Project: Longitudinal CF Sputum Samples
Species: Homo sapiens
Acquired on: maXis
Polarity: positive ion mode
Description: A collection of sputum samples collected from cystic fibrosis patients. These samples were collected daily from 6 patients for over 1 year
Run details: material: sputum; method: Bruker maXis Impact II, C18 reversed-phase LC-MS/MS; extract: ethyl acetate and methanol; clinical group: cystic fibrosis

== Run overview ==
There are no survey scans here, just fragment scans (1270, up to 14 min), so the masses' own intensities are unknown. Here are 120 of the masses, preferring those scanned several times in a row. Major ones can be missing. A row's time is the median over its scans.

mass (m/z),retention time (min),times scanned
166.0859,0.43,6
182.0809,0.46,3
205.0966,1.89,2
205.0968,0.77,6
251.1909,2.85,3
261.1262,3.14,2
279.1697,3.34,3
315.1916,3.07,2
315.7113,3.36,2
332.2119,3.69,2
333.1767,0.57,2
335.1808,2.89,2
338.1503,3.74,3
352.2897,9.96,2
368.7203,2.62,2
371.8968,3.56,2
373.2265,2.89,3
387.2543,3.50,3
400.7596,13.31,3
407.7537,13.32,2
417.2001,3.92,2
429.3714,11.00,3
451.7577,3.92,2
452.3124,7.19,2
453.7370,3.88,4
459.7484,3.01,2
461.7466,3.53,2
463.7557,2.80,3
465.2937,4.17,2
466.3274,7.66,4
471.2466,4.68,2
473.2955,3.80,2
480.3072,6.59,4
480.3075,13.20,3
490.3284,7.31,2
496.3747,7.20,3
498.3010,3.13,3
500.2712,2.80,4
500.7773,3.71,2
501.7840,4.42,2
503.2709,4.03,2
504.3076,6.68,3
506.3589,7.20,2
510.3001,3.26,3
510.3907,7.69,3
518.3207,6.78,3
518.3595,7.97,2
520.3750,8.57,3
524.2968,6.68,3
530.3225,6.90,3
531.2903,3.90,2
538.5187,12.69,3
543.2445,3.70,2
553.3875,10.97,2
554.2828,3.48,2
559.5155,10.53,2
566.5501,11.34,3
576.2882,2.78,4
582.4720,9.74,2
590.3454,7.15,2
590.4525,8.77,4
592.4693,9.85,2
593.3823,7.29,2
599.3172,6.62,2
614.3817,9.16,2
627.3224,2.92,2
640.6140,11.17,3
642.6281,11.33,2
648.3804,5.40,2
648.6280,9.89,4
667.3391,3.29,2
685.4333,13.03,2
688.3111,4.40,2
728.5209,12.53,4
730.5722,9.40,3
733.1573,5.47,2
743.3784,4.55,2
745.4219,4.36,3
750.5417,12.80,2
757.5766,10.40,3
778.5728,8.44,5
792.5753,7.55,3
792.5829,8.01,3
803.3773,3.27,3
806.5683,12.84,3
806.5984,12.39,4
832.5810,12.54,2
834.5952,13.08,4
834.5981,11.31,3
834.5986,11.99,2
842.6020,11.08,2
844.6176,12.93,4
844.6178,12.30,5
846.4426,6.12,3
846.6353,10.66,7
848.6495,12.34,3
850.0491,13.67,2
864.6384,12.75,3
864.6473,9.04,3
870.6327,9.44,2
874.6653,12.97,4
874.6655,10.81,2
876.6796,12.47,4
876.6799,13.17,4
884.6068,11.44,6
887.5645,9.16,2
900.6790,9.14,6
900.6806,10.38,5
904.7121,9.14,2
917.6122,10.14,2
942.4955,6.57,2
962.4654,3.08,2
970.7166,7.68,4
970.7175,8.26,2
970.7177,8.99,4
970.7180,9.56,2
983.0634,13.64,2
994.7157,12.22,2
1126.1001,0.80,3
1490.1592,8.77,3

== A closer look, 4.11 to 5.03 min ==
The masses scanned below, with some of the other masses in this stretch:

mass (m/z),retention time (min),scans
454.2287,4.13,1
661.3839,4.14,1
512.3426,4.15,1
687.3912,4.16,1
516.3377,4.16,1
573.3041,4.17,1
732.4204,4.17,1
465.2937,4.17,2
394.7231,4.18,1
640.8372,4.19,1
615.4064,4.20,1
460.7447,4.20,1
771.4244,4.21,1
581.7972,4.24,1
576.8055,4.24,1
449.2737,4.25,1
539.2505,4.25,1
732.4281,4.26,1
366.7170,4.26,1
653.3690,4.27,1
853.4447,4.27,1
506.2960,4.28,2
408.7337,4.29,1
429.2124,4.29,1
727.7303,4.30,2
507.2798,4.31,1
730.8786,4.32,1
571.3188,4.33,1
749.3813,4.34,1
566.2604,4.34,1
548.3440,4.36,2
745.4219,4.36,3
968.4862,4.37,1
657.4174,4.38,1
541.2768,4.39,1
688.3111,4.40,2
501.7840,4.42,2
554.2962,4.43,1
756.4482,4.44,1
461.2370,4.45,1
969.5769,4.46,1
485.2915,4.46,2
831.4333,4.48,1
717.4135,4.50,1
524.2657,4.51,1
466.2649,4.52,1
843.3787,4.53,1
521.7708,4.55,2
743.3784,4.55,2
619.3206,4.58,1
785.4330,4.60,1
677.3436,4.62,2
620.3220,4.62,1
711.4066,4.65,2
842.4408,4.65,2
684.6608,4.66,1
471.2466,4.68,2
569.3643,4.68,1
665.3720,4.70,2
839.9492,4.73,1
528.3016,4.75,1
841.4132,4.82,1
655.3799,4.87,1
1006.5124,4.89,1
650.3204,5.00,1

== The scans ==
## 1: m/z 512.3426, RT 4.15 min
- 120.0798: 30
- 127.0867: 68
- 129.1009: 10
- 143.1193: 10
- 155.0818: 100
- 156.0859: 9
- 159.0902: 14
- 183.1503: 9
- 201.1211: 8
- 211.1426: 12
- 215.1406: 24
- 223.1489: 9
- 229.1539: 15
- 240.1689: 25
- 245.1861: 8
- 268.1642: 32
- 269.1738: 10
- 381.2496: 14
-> Likely formula C25H45N5O6 ([M+H]+, ion C25H46N5O6+). Estimated probability 0.71.
Peak assignments: m/z 120.0798 C8H10N+; m/z 127.0867 C6H11N2O+; m/z 155.0818 C7H11N2O2+; m/z 211.1426 C11H19N2O2+; m/z 215.1406 C13H17N3+•; m/z 229.1539 C11H21N2O3+; m/z 245.1861 C12H25N2O3+; m/z 268.1642 C13H22N3O3+; m/z 269.1738 C15H25O4+; m/z 381.2496 C19H33N4O4+

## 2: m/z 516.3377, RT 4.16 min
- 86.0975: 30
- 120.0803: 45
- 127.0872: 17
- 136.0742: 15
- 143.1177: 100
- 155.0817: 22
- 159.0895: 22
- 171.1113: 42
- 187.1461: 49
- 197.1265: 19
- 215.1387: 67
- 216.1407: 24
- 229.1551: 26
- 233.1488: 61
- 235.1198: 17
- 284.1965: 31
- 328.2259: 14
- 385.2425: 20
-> Best ion formula, uncertain: C24H46N5O7+. Estimated probability 0.62.
Peak assignments: m/z 120.0803 C8H10N+; m/z 127.0872 C6H11N2O+; m/z 136.0742 C6H8N4+•; m/z 143.1177 C7H15N2O+; m/z 155.0817 C7H11N2O2+; m/z 197.1265 C8H15N5O+•; m/z 215.1387 C10H19N2O3+; m/z 229.1551 C11H21N2O3+; m/z 233.1488 C10H21N2O4+; m/z 235.1198 C13H17NO3+•; m/z 284.1965 C14H26N3O3+; m/z 328.2259 C21H30NO2+; m/z 385.2425 C18H33N4O5+
Structure candidates for C24H45N5O7 [M+H]+, most likely first: CCC(C)C(N)C(=O)NC(CC(C)C)C(=O)NC(C(=O)NC(C)C(=O)NC(C(=O)O)C(C)C)C(C)O 14%; none of these 86%

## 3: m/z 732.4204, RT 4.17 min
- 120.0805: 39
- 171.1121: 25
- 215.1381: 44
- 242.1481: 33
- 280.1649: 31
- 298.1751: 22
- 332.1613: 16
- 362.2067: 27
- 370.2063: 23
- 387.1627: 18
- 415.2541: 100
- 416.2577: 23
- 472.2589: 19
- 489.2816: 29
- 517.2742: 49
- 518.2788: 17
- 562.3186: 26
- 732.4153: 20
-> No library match. No formula scored well. By mass alone: 171.1121 C8H15N2O2+, 120.0805 C8H10N+. Often a marker: 120.0805 (phenylalanine immonium); isomers are possible.

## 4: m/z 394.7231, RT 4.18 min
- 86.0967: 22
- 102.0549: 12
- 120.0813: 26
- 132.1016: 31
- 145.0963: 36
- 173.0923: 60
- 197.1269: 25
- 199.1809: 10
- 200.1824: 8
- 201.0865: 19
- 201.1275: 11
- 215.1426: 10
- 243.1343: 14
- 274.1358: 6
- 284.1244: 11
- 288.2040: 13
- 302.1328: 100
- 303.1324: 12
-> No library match. No formula scored well. By mass alone: 145.0963 C6H13N2O2+, 132.1016 C6H14NO2+, 102.0549 C4H8NO2+, 86.0967 C5H12N+.

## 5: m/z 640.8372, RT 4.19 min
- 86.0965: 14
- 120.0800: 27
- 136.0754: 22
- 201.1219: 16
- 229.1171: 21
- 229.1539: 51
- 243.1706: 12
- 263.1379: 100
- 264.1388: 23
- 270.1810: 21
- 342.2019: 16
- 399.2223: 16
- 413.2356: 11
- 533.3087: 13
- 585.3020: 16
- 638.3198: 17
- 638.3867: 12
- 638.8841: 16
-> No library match. No formula scored well. By mass alone: 136.0754 C8H10NO+, 120.0800 C8H10N+, 86.0965 C5H12N+. Often a marker: 136.0754 (tyrosine immonium), 120.0800 (phenylalanine immonium); isomers are possible.

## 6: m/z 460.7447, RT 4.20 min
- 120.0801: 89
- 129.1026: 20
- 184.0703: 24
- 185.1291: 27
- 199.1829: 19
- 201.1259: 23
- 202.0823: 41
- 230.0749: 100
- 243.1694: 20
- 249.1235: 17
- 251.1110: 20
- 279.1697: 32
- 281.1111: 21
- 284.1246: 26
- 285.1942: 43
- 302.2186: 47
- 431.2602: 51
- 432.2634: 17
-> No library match. No formula scored well. By mass alone: 120.0801 C8H10N+. Often a marker: 120.0801 (phenylalanine immonium); isomers are possible.

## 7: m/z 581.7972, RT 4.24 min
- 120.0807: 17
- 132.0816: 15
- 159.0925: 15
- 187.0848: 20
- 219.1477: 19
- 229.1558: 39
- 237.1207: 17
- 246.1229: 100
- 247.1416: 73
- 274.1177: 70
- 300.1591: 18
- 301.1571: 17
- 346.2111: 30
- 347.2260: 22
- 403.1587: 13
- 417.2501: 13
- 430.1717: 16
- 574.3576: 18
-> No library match. No formula scored well. By mass alone: 120.0807 C8H10N+. Often a marker: 120.0807 (phenylalanine immonium); isomers are possible.

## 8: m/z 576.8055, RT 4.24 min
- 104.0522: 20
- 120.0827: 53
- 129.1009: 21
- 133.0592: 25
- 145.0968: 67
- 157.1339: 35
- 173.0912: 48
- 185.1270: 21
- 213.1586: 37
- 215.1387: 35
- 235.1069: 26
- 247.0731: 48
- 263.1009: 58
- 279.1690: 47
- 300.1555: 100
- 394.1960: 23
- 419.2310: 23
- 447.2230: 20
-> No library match. No formula scored well. By mass alone: 173.0912 C7H13N2O3+, 145.0968 C6H13N2O2+.

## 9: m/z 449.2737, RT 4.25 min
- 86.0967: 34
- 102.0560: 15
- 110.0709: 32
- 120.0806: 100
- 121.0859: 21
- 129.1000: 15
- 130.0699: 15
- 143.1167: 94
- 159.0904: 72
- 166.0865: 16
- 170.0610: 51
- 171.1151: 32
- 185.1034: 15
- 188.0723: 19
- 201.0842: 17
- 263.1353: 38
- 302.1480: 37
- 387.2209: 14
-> Likely formula C23H36N4O5 ([M+H]+, ion C23H37N4O5+). This scan alone may not settle the call. Estimated probability 0.86.
Peak assignments: m/z 86.0967 C5H12N+; m/z 110.0709 C5H8N3+; m/z 120.0806 C8H10N+; m/z 143.1167 C7H15N2O+; m/z 159.0904 C10H11N2+; m/z 166.0865 C9H12NO2+; m/z 185.1034 C7H13N4O2+; m/z 263.1353 C9H19N4O5+; m/z 302.1480 C16H20N3O3+

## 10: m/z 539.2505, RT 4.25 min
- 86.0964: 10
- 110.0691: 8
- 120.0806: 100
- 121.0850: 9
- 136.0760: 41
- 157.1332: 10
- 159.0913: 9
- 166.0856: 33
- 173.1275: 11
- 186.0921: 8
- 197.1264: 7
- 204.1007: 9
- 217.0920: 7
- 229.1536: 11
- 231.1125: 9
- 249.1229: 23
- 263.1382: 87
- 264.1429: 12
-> Best ion formula, uncertain: C28H35N4O7+. This scan alone may not settle the call. Estimated probability 0.76.
Peak assignments: m/z 86.0964 C5H12N+; m/z 120.0806 C8H10N+; m/z 136.0760 C8H10NO+; m/z 157.1332 C8H17N2O+; m/z 159.0913 C10H11N2+; m/z 166.0856 C9H12NO2+; m/z 173.1275 C8H17N2O2+; m/z 204.1007 C12H14NO2+; m/z 217.0920 C7H13N4O4+; m/z 229.1536 C11H21N2O3+; m/z 231.1125 C13H15N2O2+; m/z 249.1229 C13H17N2O3+; m/z 263.1382 C14H19N2O3+

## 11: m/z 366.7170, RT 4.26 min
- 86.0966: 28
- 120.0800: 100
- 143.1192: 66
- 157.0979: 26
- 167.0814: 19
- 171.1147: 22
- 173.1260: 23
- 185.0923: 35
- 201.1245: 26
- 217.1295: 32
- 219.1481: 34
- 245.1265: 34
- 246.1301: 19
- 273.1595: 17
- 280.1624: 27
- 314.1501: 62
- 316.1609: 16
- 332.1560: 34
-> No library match. No formula scored well. By mass alone: 120.0800 C8H10N+, 86.0966 C5H12N+. Often a marker: 120.0800 (phenylalanine immonium), 86.0966 (leucine or isoleucine immonium); isomers are possible.

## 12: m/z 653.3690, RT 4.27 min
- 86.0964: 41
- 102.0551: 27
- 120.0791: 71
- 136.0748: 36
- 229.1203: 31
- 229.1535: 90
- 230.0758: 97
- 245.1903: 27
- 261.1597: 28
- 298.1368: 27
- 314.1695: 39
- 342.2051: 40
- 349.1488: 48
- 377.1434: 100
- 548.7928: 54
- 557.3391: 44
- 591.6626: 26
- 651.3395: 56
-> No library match. No formula scored well. By mass alone: 102.0551 C4H8NO2+, 86.0964 C5H12N+. Often a marker: 86.0964 (leucine or isoleucine immonium); isomers are possible.

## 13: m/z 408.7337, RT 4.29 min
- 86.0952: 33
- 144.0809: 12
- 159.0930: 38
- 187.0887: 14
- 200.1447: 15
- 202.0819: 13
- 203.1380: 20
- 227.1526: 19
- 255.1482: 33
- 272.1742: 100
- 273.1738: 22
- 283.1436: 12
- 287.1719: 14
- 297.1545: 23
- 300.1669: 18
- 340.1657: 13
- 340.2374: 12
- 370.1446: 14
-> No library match. No formula scored well. By mass alone: 144.0809 C10H10N+.

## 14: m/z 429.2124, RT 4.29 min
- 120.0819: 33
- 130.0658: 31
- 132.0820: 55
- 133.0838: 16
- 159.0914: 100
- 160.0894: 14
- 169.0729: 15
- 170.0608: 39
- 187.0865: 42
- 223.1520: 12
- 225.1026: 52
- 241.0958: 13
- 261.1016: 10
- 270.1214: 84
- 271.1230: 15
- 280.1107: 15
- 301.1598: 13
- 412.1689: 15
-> Best ion formula, uncertain: C22H29N4O5+.

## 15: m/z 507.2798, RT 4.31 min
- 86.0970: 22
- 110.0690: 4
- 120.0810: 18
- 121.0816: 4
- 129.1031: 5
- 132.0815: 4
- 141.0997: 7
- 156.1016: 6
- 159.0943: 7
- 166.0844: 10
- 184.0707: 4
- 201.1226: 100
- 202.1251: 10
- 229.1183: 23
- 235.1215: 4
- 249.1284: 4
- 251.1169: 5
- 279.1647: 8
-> Likely formula C25H38N4O7 ([M+H]+, ion C25H39N4O7+). Estimated probability 0.82.
Peak assignments: m/z 86.0970 C5H12N+; m/z 120.0810 C8H10N+; m/z 156.1016 C8H14NO2+; m/z 184.0707 C7H10N3O3+; m/z 201.1226 C9H17N2O3+; m/z 229.1183 C10H17N2O4+; m/z 235.1215 C16H15N2+; m/z 251.1169 C16H15N2O+; m/z 279.1647 C10H23N4O5+
Structure candidates for C25H38N4O7 [M+H]+, most likely first: CC(C)CC(NC(=O)C(NC(=O)C(N)CCC(=O)O)C(C)C)C(=O)NC(Cc1ccccc1)C(=O)O 14%; none of these 86%

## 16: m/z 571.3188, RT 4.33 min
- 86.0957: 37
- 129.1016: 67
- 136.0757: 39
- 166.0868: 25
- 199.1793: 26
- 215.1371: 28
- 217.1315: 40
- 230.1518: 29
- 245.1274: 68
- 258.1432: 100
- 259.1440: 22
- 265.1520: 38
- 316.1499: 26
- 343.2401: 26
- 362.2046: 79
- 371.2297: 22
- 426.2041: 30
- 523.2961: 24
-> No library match. No formula scored well. By mass alone: 136.0757 C8H10NO+, 129.1016 C6H13N2O+, 86.0957 C5H12N+. Often a marker: 136.0757 (tyrosine immonium), 86.0957 (leucine or isoleucine immonium); isomers are possible.

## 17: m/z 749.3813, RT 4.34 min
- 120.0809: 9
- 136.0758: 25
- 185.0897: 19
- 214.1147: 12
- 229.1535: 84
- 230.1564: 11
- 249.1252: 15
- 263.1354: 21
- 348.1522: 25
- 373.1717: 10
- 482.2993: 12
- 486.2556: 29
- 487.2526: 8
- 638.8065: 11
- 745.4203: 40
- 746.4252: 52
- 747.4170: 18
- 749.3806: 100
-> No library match. No formula scored well. By mass alone: 136.0758 C8H10NO+, 120.0809 C8H10N+. Often a marker: 136.0758 (tyrosine immonium); isomers are possible.

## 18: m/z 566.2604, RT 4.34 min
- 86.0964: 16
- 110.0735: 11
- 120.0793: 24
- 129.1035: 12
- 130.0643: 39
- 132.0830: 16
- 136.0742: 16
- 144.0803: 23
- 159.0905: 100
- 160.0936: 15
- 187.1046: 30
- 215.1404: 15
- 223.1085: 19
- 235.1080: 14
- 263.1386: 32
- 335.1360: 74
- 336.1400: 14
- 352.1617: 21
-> Best ion formula, uncertain: C29H36N5O7+. Estimated probability 0.82. Likely class: Polypeptides.
Peak assignments: m/z 86.0964 C5H12N+; m/z 130.0643 C9H8N+; m/z 136.0742 C6H8N4+•; m/z 144.0803 C10H10N+; m/z 159.0905 C10H11N2+; m/z 215.1404 C13H17N3+•; m/z 235.1080 C12H15N2O3+; m/z 263.1386 C14H19N2O3+

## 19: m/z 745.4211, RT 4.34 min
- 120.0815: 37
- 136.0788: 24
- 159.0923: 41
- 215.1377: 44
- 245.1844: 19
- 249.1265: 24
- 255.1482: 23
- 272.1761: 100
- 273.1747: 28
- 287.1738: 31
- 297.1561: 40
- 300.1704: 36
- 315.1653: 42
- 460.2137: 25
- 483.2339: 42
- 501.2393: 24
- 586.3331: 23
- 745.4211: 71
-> Best ion formula, uncertain: C36H57N8O9+. This scan alone may not settle the call. Estimated probability 0.78.
Peak assignments: m/z 215.1377 C10H19N2O3+; m/z 249.1265 C18H17O+; m/z 255.1482 C16H19N2O+; m/z 287.1738 C17H23N2O2+; m/z 300.1704 C17H22N3O2+; m/z 460.2137 C17H30N7O8+; m/z 501.2393 C19H33N8O8+; m/z 586.3331 C29H44N7O6+; m/z 745.4211 precursor

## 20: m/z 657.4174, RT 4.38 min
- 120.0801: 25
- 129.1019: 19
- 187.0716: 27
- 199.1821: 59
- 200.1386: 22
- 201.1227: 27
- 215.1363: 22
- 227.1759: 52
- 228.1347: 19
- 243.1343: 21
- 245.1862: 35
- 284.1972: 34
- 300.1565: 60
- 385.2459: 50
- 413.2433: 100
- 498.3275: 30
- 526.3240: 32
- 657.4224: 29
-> Likely formula C31H56N6O9 ([M+H]+, ion C31H57N6O9+). Estimated probability 0.89.
Peak assignments: m/z 120.0801 C8H10N+; m/z 129.1019 C6H13N2O+; m/z 200.1386 C9H18N3O2+; m/z 201.1227 C9H17N2O3+; m/z 245.1862 C12H25N2O3+; m/z 385.2459 C20H35NO6+•; m/z 498.3275 C24H44N5O6+; m/z 657.4224 precursor

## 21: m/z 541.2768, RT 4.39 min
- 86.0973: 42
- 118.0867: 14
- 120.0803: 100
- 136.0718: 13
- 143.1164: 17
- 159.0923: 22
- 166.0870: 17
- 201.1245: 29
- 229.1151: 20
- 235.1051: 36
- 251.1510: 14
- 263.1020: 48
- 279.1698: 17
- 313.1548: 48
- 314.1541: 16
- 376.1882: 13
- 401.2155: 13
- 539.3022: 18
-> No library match. No formula scored well. By mass alone: 120.0803 C8H10N+. Often a marker: 120.0803 (phenylalanine immonium); isomers are possible.

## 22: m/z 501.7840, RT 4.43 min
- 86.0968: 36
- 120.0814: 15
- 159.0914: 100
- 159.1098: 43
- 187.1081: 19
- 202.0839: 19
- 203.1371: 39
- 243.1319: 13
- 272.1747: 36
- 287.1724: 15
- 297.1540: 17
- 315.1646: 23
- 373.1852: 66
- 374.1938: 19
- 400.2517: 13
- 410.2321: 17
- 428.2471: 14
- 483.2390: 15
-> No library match. No formula scored well. By mass alone: 159.0914 C10H11N2+, 86.0968 C5H12N+. Often a marker: 159.0914 (tryptophan immonium), 86.0968 (leucine or isoleucine immonium); isomers are possible.

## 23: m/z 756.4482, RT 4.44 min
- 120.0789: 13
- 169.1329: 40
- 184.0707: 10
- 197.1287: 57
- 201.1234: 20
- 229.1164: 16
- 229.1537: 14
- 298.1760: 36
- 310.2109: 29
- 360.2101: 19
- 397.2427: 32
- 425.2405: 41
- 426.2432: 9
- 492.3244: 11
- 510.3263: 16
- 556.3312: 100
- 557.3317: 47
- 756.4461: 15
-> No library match. No formula scored well. By mass alone: 169.1329 C9H17N2O+.

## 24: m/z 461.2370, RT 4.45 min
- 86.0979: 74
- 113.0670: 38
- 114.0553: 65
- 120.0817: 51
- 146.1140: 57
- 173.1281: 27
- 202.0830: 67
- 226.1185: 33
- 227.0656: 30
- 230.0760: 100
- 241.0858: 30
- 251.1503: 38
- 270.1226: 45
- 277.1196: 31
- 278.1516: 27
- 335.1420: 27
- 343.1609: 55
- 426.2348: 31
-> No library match. No formula scored well. By mass alone: 173.1281 C8H17N2O2+, 114.0553 C5H8NO2+.

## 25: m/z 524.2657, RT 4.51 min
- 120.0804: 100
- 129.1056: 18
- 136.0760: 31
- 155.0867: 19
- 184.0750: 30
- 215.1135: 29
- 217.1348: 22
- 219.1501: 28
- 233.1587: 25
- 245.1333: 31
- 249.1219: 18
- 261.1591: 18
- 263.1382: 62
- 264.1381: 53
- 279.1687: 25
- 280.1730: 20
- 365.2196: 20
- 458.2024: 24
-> Best ion formula, uncertain: C30H38NO7+. This scan alone may not settle the call.

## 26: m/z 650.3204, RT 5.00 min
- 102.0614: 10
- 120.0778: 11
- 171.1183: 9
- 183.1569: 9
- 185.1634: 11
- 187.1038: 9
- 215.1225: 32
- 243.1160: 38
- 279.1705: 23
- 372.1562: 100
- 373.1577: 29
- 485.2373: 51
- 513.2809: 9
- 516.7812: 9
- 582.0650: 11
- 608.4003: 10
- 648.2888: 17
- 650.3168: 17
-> Best ion formula, uncertain: C31H48N5O8S+. Estimated probability 0.58.
Peak assignments: m/z 279.1705 C15H23N2O3+; m/z 650.3168 precursor

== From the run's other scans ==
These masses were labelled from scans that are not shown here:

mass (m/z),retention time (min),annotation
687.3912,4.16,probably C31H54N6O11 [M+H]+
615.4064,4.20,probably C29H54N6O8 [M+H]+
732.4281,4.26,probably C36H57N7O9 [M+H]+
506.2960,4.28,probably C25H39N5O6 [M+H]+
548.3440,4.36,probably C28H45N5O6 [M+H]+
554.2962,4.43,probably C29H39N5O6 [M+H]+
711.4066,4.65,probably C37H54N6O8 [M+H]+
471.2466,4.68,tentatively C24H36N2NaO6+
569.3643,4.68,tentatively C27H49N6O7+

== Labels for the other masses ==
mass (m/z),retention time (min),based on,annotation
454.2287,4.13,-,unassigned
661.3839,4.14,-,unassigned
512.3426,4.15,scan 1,probably C25H45N5O6 [M+H]+
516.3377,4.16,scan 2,tentatively C24H46N5O7+
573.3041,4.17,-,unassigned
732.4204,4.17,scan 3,unassigned
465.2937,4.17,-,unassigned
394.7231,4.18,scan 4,unassigned
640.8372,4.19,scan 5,unassigned
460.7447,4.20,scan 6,unassigned
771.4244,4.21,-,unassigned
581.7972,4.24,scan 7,unassigned
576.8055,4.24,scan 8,unassigned
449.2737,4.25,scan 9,probably C23H36N4O5 [M+H]+
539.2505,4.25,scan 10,tentatively C28H35N4O7+
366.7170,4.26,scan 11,unassigned
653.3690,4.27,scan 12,unassigned
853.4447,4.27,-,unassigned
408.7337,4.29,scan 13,unassigned
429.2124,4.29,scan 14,tentatively C22H29N4O5+
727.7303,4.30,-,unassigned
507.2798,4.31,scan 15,probably C25H38N4O7 [M+H]+
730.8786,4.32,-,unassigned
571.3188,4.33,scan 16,unassigned
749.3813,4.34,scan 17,unassigned
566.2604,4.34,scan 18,tentatively C29H36N5O7+
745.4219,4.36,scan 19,tentatively C36H57N8O9+
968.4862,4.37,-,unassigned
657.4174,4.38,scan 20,probably C31H56N6O9 [M+H]+
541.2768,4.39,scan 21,unassigned
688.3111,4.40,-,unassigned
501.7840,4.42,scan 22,unassigned
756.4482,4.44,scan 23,unassigned
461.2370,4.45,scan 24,unassigned
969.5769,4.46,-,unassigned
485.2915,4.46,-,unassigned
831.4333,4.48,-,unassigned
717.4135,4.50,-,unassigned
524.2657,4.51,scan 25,tentatively C30H38NO7+
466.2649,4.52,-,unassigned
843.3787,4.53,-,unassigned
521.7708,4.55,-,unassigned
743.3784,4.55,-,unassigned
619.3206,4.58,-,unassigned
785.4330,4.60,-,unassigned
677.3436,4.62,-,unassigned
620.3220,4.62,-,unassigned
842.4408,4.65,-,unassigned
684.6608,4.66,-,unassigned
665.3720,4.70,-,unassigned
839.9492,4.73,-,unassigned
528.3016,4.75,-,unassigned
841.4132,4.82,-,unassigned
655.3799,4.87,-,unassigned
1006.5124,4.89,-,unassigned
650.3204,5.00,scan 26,tentatively C31H48N5O8S+